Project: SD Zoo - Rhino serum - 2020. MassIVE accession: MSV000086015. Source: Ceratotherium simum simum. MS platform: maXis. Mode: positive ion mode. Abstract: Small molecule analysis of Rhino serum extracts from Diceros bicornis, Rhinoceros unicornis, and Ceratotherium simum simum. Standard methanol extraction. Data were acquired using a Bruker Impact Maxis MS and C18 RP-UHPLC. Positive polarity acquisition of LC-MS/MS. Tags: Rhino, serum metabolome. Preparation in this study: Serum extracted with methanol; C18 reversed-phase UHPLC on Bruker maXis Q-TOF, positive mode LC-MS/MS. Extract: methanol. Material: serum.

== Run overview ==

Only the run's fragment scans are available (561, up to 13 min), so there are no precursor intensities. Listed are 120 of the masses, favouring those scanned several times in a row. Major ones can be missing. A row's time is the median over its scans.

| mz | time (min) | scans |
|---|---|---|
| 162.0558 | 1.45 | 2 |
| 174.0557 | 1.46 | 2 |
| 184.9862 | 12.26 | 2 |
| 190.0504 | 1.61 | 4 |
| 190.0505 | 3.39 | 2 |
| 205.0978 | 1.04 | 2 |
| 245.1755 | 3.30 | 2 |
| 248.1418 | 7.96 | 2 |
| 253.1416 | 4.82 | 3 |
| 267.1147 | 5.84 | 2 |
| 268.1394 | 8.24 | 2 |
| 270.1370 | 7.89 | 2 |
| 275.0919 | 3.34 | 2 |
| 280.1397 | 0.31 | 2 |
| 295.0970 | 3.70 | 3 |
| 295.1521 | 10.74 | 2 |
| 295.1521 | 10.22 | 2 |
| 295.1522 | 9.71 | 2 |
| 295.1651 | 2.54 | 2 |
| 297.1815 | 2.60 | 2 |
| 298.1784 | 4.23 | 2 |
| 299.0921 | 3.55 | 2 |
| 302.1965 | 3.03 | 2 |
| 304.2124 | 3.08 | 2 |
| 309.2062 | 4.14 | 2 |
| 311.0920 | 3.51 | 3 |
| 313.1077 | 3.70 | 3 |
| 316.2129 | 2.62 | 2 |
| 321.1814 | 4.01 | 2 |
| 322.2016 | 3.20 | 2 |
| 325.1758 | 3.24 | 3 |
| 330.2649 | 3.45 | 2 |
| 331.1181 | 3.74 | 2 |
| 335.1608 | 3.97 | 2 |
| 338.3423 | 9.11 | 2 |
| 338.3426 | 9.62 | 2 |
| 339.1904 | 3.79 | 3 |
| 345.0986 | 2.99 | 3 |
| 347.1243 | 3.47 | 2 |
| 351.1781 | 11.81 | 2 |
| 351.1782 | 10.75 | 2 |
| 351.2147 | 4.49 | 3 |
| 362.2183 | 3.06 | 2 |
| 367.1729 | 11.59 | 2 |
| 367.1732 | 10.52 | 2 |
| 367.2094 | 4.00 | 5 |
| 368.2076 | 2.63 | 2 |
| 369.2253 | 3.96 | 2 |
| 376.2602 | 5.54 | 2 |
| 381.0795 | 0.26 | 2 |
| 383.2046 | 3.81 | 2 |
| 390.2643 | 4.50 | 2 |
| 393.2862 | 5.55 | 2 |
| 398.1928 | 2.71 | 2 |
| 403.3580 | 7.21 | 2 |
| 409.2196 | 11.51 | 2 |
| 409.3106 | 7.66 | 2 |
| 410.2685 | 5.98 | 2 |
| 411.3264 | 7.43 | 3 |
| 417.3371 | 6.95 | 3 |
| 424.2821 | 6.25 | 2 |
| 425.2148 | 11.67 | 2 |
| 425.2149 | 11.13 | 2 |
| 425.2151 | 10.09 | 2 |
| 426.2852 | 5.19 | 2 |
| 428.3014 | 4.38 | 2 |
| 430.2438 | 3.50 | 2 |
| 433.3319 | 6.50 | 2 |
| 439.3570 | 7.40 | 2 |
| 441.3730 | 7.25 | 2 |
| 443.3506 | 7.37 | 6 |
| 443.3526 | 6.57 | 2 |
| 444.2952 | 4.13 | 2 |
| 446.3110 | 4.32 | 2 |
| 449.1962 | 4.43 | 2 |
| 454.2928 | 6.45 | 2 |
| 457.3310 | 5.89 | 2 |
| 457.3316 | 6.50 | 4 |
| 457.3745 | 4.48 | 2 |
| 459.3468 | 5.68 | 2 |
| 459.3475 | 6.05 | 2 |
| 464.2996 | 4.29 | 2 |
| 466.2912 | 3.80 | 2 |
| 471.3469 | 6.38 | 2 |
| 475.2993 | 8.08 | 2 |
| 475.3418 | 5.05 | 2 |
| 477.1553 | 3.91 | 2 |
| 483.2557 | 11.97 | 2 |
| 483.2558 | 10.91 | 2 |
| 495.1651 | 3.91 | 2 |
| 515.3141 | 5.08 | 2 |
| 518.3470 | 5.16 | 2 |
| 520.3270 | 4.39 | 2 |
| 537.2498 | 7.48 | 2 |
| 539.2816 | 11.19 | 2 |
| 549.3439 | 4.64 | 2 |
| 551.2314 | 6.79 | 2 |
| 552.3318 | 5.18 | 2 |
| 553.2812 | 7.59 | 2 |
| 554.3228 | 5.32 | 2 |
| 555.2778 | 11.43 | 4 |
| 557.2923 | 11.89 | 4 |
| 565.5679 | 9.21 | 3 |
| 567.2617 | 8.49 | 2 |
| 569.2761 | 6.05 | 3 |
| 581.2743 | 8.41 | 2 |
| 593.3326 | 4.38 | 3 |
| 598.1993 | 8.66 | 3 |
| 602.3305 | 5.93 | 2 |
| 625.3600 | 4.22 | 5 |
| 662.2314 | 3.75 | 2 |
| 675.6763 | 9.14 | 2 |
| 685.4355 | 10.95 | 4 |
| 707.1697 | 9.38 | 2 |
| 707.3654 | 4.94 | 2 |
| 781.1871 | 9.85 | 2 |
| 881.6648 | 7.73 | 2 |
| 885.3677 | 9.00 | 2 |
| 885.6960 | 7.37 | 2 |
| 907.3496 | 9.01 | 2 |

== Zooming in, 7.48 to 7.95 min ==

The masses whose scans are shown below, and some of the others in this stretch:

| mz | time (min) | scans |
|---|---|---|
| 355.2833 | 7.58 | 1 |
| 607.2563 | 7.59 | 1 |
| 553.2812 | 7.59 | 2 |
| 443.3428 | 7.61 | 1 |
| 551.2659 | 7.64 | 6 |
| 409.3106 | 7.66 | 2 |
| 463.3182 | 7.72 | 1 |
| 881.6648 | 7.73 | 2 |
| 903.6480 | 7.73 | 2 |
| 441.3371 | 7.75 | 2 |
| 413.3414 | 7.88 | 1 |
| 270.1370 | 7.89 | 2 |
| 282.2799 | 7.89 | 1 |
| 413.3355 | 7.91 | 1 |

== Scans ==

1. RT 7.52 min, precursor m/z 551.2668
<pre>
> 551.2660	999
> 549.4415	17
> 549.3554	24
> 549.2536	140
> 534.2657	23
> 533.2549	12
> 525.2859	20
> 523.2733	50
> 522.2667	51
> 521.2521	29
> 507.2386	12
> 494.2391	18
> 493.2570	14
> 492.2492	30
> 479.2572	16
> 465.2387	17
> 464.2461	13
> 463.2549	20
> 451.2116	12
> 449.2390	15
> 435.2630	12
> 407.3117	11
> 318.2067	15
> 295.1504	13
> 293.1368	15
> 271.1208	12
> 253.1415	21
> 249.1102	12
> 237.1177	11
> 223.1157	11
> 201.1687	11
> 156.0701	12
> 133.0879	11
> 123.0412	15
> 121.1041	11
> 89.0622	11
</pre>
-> Ion formula probably C33H35N4O4+.

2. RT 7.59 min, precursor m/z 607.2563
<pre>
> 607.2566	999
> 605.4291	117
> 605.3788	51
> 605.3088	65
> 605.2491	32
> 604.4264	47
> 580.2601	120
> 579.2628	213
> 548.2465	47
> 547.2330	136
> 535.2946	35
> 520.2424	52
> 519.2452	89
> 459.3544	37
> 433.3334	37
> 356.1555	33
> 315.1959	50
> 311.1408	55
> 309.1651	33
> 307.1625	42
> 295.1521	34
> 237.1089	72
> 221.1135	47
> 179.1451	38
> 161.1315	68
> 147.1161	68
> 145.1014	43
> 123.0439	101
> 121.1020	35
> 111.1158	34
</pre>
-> Ion formula probably C35H35N4O6+.

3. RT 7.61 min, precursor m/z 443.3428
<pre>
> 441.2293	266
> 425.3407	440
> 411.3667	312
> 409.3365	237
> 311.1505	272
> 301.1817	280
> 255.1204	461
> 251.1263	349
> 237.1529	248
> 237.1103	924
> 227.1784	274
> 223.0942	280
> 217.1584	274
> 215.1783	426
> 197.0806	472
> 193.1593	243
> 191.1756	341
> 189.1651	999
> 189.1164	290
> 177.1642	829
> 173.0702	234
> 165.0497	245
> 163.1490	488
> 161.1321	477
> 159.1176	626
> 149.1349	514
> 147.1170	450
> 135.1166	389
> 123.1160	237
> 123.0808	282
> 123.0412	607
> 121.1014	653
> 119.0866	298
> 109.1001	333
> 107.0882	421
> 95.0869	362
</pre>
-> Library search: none. Formula: undetermined. By mass alone: 163.1490 C12H19+, 159.1176 C12H15+, 147.1170 C11H15+, 121.1014 C9H13+, 119.0866 C9H11+, 95.0869 C7H11+.

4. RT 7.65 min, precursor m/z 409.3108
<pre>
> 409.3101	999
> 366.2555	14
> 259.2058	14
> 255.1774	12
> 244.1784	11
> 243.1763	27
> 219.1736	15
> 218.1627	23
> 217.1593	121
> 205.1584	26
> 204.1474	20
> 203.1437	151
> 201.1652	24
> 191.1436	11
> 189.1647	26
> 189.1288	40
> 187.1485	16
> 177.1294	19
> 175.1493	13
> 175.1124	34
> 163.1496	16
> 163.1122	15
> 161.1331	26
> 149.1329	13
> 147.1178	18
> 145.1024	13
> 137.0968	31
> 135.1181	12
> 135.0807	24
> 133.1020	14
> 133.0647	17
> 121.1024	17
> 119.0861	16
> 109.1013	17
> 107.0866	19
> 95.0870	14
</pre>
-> Ion C28H41O2+, likely [M+H]+ of C28H40O2; structure open.
Possible structures for C28H40O2 [M+H]+ (probability):
CC1CC(=O)CC2(C)C1CCC1(C)C2CC=C2C3=C(CCC(C)(C)C3=O)CCC21C (0.25)
CC1(C)CC(=O)C2=C(C1)C1=CCC3C(C)(CCC4C(C)(C)C(=O)CCC43C)C1CC2 (0.13)
none of these (0.62)
Peaks:
95.0870 = C7H11+
107.0866 = C8H11+
109.1013 = C8H13+
119.0861 = C9H11+
121.1024 = C9H13+
133.0647 = C9H9O+
133.1020 = C10H13+
135.0807 = C9H11O+
135.1181 = C10H15+
137.0968 = C9H13O+
145.1024 = C11H13+
147.1178 = C11H15+
149.1329 = C11H17+
161.1331 = C12H17+
163.1122 = C11H15O+
163.1496 = C12H19+
175.1124 = C12H15O+
175.1493 = C13H19+
177.1294 = C12H17O+
187.1485 = C14H19+
189.1288 = C13H17O+
189.1647 = C14H21+
191.1436 = C13H19O+
201.1652 = C15H21+
203.1437 = C14H19O+
217.1593 = C15H21O+
243.1763 = C17H23O+
255.1774 = C18H23O+
259.2058 = C18H27O+
409.3101 = C28H41O2+ precursor

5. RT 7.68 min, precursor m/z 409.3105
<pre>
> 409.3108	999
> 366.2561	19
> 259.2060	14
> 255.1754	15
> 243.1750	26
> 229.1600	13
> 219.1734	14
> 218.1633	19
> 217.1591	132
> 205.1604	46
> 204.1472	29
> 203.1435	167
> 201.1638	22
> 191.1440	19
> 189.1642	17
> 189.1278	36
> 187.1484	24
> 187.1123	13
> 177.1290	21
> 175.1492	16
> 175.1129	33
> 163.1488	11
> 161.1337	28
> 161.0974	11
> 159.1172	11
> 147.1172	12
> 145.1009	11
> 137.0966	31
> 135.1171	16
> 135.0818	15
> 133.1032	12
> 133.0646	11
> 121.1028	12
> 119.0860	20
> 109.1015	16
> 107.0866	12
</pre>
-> Ion C28H41O2+, likely [M+H]+ of C28H40O2; structure open.
Possible structures for C28H40O2 [M+H]+ (probability):
CC1CC(=O)CC2(C)C1CCC1(C)C2CC=C2C3=C(CCC(C)(C)C3=O)CCC21C (0.25)
CC1(C)CC(=O)C2=C(C1)C1=CCC3C(C)(CCC4C(C)(C)C(=O)CCC43C)C1CC2 (0.13)
none of these (0.62)
Peaks:
107.0866 = C8H11+
109.1015 = C8H13+
119.0860 = C9H11+
121.1028 = C9H13+
135.0818 = C9H11O+
135.1171 = C10H15+
137.0966 = C9H13O+
147.1172 = C11H15+
159.1172 = C12H15+
161.0974 = C11H13O+
161.1337 = C12H17+
163.1488 = C12H19+
175.1129 = C12H15O+
175.1492 = C13H19+
177.1290 = C12H17O+
187.1123 = C13H15O+
187.1484 = C14H19+
189.1278 = C13H17O+
189.1642 = C14H21+
191.1440 = C13H19O+
203.1435 = C14H19O+
205.1604 = C14H21O+
217.1591 = C15H21O+
229.1600 = C16H21O+
243.1750 = C17H23O+
255.1754 = C18H23O+
259.2060 = C18H27O+
366.2561 = C25H34O2+•
409.3108 = C28H41O2+ precursor

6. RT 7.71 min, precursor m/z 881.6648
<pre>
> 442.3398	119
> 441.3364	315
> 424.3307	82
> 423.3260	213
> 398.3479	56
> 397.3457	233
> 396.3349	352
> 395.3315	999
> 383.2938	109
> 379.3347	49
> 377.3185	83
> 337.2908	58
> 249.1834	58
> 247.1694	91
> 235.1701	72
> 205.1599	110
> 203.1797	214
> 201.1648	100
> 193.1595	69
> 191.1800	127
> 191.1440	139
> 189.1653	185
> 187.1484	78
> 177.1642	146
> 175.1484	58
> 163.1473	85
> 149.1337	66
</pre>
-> Ion formula probably C58H89O6+.
Possible structures for C29H44O3 [2M+H]+ (probability):
CC1C(=O)CCC2(C)C1CCC1(C)C2CC=C2C3CC(C)(C)CCC3(C(=O)O)CCC21C (0.21)
C=C1CCC2(C(=O)O)CCC3(C)C(=CCC4C5(C)CCC(O)C(C)C5CCC43C)C2C1C (0.05)
none of these (0.74)
Peaks:
149.1337 = C11H17+
175.1484 = C13H19+
177.1642 = C13H21+
187.1484 = C14H19+
189.1653 = C14H21+
191.1440 = C13H19O+
191.1800 = C14H23+
193.1595 = C13H21O+
201.1648 = C15H21+
203.1797 = C15H23+
205.1599 = C14H21O+
235.1701 = C15H23O2+
247.1694 = C16H23O2+
337.2908 = C25H37+
395.3315 = C28H43O+
423.3260 = C29H43O2+

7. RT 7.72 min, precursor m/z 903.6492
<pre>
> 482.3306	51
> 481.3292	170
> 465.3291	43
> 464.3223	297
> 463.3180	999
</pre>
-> Ion formula probably C58H88NaO6+. This ion alone may not settle the call.

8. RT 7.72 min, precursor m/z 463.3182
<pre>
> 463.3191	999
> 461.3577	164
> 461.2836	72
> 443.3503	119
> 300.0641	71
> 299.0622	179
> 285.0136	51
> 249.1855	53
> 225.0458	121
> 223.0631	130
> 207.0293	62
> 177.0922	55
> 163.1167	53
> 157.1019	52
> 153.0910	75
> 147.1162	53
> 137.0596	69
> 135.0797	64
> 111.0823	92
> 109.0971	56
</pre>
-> Ion formula C29H44NaO3+; adduct and structure open. This ion alone may not settle the call.

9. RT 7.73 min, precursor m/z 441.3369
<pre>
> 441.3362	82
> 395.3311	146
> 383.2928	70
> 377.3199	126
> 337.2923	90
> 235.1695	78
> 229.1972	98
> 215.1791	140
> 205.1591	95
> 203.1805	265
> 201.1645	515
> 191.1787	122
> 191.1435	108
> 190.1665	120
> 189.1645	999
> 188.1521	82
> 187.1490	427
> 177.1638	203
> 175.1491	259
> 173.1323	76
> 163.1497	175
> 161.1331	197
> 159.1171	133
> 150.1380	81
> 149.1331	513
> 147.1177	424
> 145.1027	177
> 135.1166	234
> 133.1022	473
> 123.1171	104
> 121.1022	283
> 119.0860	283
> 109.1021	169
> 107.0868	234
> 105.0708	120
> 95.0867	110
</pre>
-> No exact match. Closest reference: arjunic acid, CC1(C)CCC2(C(=O)O)CCC3(C)C(=CCC4C5(C)CC(O)C(O)C(C)(C)C5CCC43C)C2C1O ([M+H-H2O]+ 471.3469), shifted by -30.0106 (-CH2O). That gives C29H45O3+. The link is tentative.
Peaks:
95.0867 = C7H11+
105.0708 = C8H9+
107.0868 = C8H11+
109.1021 = C8H13+
119.0860 = C9H11+
121.1022 = C9H13+
123.1171 = C9H15+
133.1022 = C10H13+
145.1027 = C11H13+
147.1177 = C11H15+
149.1331 = C11H17+
159.1171 = C12H15+
161.1331 = C12H17+
163.1497 = C12H19+
175.1491 = C13H19+
177.1638 = C13H21+
187.1490 = C14H19+
189.1645 = C14H21+
201.1645 = C15H21+
203.1805 = C15H23+
205.1591 = C14H21O+
395.3311 = C28H43O+
441.3362 = C29H45O3+ precursor

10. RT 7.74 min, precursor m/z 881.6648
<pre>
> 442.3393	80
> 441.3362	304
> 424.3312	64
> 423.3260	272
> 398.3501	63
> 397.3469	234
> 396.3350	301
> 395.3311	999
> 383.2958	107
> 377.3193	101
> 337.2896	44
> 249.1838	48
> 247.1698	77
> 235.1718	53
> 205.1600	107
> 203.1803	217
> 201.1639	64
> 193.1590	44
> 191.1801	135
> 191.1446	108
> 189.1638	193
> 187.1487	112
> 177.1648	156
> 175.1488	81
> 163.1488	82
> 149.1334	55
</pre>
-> Ion formula probably C58H89O6+.
Possible structures for C29H44O3 [2M+H]+ (probability):
CC1C(=O)CCC2(C)C1CCC1(C)C2CC=C2C3CC(C)(C)CCC3(C(=O)O)CCC21C (0.21)
C=C1CCC2(C(=O)O)CCC3(C)C(=CCC4C5(C)CCC(O)C(C)C5CCC43C)C2C1C (0.05)
none of these (0.74)
Peaks:
149.1334 = C11H17+
163.1488 = C12H19+
175.1488 = C13H19+
177.1648 = C13H21+
187.1487 = C14H19+
191.1446 = C13H19O+
191.1801 = C14H23+
193.1590 = C13H21O+
201.1639 = C15H21+
203.1803 = C15H23+
205.1600 = C14H21O+
235.1718 = C15H23O2+
247.1698 = C16H23O2+
337.2896 = C25H37+
383.2958 = C26H39O2+
395.3311 = C28H43O+
397.3469 = C28H45O+
423.3260 = C29H43O2+

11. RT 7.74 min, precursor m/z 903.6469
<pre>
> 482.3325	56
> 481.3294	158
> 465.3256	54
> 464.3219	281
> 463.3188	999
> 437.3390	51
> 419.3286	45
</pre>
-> Ion formula probably C58H88NaO6+.
Peaks:
419.3286 = C28H44NaO+
463.3188 = C29H44NaO3+
481.3294 = C29H46NaO4+

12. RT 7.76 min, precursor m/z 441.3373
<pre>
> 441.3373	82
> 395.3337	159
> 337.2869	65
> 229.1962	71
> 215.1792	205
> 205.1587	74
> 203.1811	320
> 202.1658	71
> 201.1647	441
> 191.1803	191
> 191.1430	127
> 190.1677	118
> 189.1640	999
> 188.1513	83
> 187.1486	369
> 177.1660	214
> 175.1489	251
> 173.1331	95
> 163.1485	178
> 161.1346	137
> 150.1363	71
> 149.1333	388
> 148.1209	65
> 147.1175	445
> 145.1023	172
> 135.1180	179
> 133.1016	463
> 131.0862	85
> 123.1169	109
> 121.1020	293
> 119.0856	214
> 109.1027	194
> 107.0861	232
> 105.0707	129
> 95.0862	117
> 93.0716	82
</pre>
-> Ion formula C29H45O3+; adduct and structure open.
Peaks:
95.0862 = C7H11+
105.0707 = C8H9+
107.0861 = C8H11+
109.1027 = C8H13+
119.0856 = C9H11+
121.1020 = C9H13+
123.1169 = C9H15+
131.0862 = C10H11+
133.1016 = C10H13+
135.1180 = C10H15+
145.1023 = C11H13+
147.1175 = C11H15+
149.1333 = C11H17+
163.1485 = C12H19+
173.1331 = C13H17+
175.1489 = C13H19+
187.1486 = C14H19+
189.1640 = C14H21+
191.1803 = C14H23+
201.1647 = C15H21+
203.1811 = C15H23+
229.1962 = C17H25+
395.3337 = C28H43O+
441.3373 = C29H45O3+ precursor

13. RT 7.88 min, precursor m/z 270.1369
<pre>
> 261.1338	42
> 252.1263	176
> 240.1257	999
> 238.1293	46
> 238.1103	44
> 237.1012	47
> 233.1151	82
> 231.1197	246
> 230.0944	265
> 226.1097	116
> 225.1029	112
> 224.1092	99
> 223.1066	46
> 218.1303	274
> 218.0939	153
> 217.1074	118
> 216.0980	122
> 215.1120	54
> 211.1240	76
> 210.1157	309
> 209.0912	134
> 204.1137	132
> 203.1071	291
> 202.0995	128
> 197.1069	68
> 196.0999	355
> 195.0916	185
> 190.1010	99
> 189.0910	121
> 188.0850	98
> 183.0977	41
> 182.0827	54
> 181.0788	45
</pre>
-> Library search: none. Formula: undetermined. Losses from the precursor: H2O to 252.1263, C2H4O2 to 210.1157.

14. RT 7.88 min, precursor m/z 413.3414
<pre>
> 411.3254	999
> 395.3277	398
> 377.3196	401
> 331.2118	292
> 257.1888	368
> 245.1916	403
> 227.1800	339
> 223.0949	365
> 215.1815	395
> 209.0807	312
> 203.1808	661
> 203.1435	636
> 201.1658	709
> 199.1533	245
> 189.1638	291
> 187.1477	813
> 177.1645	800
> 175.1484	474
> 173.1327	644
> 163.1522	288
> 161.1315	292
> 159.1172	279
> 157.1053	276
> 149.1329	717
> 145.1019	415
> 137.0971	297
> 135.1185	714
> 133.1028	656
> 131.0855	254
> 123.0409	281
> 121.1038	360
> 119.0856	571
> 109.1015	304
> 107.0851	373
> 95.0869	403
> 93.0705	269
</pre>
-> Ion C28H45O2+, likely [M+H]+ of C28H44O2; structure open.
Peaks:
93.0705 = C7H9+
95.0869 = C7H11+
109.1015 = C8H13+
119.0856 = C9H11+
131.0855 = C10H11+
133.1028 = C10H13+
135.1185 = C10H15+
137.0971 = C9H13O+
145.1019 = C11H13+
149.1329 = C11H17+
159.1172 = C12H15+
173.1327 = C13H17+
175.1484 = C13H19+
177.1645 = C13H21+
201.1658 = C15H21+
203.1435 = C14H19O+
203.1808 = C15H23+
215.1815 = C16H23+
227.1800 = C17H23+
245.1916 = C17H25O+

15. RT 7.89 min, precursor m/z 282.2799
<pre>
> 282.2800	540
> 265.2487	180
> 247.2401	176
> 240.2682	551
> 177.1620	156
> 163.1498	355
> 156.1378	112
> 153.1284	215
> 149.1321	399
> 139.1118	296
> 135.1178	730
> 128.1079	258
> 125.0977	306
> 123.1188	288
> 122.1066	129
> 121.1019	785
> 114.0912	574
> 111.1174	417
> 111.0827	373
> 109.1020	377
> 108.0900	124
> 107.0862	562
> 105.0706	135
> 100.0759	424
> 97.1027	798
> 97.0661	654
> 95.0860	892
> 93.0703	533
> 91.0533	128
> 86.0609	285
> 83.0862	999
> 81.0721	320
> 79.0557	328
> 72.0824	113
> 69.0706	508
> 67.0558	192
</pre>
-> Likely the lipid FA 18:1 amide (C18H35NO, [M+H]+).
Peaks:
69.0706 = C5H9+
79.0557 = C6H7+
83.0862 = C6H11+
86.0609 = C4H8NO+
93.0703 = C7H9+
95.0860 = C7H11+
97.0661 = C6H9O+
97.1027 = C7H13+
100.0759 = C5H10NO+
105.0706 = C8H9+
107.0862 = C8H11+
109.1020 = C8H13+
111.1174 = C8H15+
114.0912 = C6H12NO+
121.1019 = C9H13+
125.0977 = C8H13O+
128.1079 = C7H14NO+
135.1178 = C10H15+
139.1118 = C9H15O+
153.1284 = C10H17O+
282.2800 = C18H36NO+ precursor

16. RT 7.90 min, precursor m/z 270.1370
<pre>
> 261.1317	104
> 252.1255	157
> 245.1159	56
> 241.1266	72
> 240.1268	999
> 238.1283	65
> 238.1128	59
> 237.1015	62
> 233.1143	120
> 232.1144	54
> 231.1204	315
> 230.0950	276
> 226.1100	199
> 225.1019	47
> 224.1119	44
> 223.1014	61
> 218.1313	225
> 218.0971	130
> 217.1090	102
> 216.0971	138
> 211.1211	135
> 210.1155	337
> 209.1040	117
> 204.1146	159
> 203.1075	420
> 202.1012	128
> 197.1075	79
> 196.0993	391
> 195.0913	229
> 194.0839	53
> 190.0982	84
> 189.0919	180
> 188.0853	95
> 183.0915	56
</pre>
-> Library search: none. Formula: undetermined. Losses from the precursor: CH2O to 240.1268, C2H4O2 to 210.1155.

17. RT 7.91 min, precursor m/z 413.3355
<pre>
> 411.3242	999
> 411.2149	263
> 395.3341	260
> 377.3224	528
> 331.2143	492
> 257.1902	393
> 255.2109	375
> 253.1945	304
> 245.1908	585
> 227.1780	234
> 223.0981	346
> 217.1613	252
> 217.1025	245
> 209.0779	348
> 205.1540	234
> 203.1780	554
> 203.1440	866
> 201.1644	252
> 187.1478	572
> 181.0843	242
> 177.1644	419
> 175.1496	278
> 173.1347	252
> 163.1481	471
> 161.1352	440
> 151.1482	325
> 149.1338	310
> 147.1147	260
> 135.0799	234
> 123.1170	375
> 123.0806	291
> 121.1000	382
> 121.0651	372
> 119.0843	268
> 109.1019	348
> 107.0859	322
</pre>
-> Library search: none. Formula: undetermined. By mass alone: 151.1482 C11H19+, 149.1338 C11H17+, 123.1170 C9H15+, 109.1019 C8H13+, 107.0859 C8H11+.

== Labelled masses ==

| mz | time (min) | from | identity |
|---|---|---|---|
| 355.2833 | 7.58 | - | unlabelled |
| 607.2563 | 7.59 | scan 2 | tentatively C35H35N4O6+ |
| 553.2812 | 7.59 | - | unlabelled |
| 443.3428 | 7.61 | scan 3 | unlabelled |
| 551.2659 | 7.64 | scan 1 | tentatively C33H35N4O4+ |
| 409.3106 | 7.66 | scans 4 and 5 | probably C28H40O2 [M+H]+ |
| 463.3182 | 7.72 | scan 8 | probably C29H44NaO3+ |
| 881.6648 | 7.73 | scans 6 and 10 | tentatively C58H89O6+ |
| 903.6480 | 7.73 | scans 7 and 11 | tentatively C58H88NaO6+ |
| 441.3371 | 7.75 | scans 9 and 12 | C29H45O3+ |
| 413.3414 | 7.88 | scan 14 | probably C28H44O2 [M+H]+ |
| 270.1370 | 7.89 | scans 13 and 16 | unlabelled |
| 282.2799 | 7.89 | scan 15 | likely FA 18:1 amide, C18H35NO [M+H]+, usually a lab contaminant |
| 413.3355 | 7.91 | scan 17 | unlabelled |